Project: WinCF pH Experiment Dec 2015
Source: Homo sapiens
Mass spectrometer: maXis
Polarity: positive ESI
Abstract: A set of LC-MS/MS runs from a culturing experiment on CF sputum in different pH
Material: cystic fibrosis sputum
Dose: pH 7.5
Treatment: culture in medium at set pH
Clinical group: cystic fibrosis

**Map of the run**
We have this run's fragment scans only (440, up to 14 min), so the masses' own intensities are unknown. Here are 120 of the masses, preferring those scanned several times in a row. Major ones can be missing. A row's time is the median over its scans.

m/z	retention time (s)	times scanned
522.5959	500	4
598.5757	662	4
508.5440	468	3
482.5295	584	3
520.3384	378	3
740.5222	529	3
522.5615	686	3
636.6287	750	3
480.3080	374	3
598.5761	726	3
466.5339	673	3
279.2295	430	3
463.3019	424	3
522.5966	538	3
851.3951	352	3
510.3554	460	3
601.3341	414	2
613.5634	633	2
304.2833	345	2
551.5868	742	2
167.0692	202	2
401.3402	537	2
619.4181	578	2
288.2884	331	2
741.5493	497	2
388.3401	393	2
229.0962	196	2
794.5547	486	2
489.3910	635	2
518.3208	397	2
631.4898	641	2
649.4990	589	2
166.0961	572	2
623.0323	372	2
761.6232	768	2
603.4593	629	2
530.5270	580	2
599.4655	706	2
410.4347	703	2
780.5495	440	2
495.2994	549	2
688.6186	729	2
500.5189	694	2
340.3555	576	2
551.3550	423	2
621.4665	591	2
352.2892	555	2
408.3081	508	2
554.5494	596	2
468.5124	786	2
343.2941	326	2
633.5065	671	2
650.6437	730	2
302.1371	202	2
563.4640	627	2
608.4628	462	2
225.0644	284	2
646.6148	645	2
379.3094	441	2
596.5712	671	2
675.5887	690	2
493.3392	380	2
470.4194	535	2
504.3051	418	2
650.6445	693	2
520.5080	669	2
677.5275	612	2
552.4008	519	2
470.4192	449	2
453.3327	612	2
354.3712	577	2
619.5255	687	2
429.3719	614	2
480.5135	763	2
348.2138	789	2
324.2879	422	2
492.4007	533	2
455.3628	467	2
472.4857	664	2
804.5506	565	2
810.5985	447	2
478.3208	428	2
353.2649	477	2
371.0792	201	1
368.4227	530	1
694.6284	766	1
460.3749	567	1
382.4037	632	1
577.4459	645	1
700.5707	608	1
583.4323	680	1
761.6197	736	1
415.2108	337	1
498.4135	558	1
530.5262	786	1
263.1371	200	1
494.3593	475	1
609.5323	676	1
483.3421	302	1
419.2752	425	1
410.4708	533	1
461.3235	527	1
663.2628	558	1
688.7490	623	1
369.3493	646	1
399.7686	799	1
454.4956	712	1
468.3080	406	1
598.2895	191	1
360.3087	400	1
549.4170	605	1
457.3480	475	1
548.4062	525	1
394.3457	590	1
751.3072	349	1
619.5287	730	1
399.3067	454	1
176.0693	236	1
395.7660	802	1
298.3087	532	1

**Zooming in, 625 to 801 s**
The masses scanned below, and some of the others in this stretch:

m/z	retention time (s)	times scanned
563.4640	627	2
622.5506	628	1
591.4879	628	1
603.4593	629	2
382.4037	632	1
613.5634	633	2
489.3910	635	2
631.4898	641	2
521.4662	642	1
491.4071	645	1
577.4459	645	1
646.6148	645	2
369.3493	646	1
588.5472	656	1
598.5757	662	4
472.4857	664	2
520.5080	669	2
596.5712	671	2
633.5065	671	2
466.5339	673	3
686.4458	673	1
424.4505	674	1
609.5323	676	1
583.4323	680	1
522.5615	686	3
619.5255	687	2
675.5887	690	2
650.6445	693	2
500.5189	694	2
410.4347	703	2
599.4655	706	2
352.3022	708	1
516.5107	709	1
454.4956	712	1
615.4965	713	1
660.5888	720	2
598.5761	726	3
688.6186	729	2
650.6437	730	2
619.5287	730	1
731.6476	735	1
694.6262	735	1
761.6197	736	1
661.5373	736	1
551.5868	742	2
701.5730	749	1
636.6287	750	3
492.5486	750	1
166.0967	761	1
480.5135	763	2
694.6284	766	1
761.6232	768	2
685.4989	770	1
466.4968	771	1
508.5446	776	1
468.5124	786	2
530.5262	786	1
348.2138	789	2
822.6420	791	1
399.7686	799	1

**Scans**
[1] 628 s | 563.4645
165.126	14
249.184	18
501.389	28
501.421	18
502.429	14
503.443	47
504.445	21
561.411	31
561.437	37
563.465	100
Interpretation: Precursor loses C2H4O2 to 503.443.

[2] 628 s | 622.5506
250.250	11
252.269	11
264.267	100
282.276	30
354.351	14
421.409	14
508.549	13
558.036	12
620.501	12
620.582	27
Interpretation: A weak lead: Cer 42:6;O2, C42H73NO3, [M+H-H2O]+.

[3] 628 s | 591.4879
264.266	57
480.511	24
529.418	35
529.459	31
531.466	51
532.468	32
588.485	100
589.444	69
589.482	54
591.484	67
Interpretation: Precursor loses C2H4O2 to 531.466.

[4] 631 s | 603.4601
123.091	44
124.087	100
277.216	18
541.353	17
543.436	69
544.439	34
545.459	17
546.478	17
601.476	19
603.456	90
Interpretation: By mass alone: 123.091 C7H11N2+.

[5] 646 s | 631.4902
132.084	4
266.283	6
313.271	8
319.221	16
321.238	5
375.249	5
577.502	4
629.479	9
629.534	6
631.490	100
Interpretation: Not annotated.

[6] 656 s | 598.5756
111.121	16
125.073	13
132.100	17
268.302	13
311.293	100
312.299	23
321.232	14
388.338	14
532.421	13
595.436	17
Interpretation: Tentative composition C37H76NO4+. A better scan would help confirm this.

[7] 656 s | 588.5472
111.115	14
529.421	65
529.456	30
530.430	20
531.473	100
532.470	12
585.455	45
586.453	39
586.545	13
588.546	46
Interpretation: By mass alone: 111.115 C8H15+.

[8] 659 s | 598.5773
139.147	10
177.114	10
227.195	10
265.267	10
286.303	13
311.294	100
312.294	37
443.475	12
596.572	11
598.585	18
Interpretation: Tentative composition C37H76NO4+. A better scan would help confirm this.
Fragment ions: 311.294 = C20H39O2+ | 139.147 = C10H19+

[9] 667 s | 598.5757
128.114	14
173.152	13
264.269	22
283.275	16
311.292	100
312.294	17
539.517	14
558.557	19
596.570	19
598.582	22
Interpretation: Tentative composition C37H76NO4+. A better scan would help confirm this.

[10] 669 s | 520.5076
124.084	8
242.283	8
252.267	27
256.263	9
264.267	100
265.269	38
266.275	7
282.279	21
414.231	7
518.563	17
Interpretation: Level 3: Cer 18:1;O2/16:0 | C34H67NO3 | [M+H-H2O]+.
Fragment ions: 282.279 = C18H36NO+ | 264.267 = C18H34N+ | 256.263 = C16H34NO+ | 252.267 = C17H34N+ | 242.283 = C16H36N+

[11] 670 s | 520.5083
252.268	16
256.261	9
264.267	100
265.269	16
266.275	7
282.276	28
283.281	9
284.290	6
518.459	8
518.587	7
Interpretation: Cer 18:1;O2/16:0, C34H67NO3, [M+H-H2O]+; ceramide by its class-specific fragments.
Fragment ions: 282.276 = C18H36NO+ | 264.267 = C18H34N+ | 256.261 = C16H34NO+ | 252.268 = C17H34N+

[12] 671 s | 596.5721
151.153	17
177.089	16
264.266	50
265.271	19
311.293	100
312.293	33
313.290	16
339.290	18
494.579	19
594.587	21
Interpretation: No confident match or formula.

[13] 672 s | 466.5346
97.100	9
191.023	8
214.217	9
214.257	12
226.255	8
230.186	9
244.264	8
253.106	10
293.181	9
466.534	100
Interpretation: Tentative composition C32H68N+. A better scan would help confirm this.

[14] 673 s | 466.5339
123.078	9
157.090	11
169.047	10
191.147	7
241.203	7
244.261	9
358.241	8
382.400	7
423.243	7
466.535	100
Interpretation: Tentative composition C32H68N+. A better scan would help confirm this.

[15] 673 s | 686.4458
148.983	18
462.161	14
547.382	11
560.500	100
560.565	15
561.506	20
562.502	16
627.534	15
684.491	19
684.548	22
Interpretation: Unknown.

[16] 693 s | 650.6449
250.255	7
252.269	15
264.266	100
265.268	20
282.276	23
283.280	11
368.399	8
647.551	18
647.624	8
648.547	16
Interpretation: A weak lead: Cer 42:1;O2, C42H83NO3, [M+H]+.
Fragment ions: 282.276 = C18H36NO+ | 264.266 = C18H34N+ | 252.269 = C17H34N+

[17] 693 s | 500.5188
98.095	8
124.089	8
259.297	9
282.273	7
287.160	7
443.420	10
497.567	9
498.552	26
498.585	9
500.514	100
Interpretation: By mass alone: 98.095 C6H12N+.

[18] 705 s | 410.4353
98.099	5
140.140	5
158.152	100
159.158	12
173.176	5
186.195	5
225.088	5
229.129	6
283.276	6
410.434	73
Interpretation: Tentative composition C27H56NO+. A better scan would help confirm this.
Fragment ions: 410.434 = precursor | 158.152 = C9H20NO+

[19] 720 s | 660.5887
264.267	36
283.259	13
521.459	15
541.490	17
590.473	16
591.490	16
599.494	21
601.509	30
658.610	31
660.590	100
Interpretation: Tentative composition C40H79NNaO4+. This ion alone may not settle the call.

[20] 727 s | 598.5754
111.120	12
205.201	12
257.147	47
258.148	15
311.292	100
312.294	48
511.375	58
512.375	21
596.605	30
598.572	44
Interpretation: Tentative composition C37H76NO4+. A better scan would help confirm this. Much of the strong signal is not assigned to this ion.

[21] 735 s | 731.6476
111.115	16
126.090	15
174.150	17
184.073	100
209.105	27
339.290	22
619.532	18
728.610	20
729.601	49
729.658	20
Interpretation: Unassigned.

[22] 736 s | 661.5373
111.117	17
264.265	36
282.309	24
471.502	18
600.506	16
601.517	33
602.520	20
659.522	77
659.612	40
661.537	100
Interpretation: Precursor loses C2H4O2 to 601.517. By mass alone: 111.117 C8H15+.

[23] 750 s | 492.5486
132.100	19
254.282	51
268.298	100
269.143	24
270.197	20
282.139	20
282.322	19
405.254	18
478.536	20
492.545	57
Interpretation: Tentative composition C34H70N+. Much of the strong signal is not assigned to this ion.

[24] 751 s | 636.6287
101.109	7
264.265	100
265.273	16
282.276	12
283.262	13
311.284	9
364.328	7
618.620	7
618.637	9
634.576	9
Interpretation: Level 3: Cer 18:1;O2/23:0 | C41H81NO3 | [M+H]+. Double-bond positions are not determined.
Fragment ions: 618.620 = C41H80NO2+ (H2O lost) | 283.262 = C18H35O2+ | 282.276 = C18H36NO+

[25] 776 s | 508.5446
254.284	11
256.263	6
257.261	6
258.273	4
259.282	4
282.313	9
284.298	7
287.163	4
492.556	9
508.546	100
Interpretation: Unknown.

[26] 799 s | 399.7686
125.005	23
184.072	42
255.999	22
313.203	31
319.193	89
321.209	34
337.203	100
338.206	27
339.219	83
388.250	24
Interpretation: Unassigned.

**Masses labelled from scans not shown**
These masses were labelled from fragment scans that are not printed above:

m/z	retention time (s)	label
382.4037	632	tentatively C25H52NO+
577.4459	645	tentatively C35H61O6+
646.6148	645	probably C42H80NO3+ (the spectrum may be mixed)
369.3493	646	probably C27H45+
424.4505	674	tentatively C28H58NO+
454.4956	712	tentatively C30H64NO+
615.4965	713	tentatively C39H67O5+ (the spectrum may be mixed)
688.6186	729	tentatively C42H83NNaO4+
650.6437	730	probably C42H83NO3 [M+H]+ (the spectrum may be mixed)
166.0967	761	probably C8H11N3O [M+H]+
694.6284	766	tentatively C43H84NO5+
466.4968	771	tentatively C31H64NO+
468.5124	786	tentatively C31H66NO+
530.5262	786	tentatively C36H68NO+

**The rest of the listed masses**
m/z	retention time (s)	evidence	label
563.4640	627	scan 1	unknown
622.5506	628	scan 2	tentatively Cer 42:6;O2, C42H73NO3 [M+H-H2O]+
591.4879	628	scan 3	unknown
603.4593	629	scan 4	unknown
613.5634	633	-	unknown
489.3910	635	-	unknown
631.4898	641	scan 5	unknown
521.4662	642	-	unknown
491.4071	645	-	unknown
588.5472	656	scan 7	unknown
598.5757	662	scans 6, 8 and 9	tentatively C37H76NO4+
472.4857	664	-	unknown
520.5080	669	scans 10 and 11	Cer 18:1;O2/16:0, C34H67NO3 [M+H-H2O]+
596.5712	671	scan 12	unknown
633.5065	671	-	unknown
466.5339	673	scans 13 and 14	tentatively C32H68N+
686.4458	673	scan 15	unknown
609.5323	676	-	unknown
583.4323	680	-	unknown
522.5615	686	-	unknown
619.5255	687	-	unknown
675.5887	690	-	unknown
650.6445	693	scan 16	tentatively Cer 42:1;O2, C42H83NO3 [M+H]+
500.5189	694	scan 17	unknown
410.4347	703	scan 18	tentatively C27H56NO+
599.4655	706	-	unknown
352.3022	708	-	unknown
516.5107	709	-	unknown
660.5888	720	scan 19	tentatively C40H79NNaO4+
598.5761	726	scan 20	tentatively C37H76NO4+ (the spectrum may be mixed)
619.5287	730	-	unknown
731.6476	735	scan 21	unknown
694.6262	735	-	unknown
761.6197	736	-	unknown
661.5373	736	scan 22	unknown
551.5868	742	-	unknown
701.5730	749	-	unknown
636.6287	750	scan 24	Cer 18:1;O2/23:0, C41H81NO3 [M+H]+
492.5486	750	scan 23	tentatively C34H70N+ (the spectrum may be mixed)
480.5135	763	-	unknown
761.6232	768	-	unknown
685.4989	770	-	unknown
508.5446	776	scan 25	unknown
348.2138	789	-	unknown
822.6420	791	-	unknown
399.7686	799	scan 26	unknown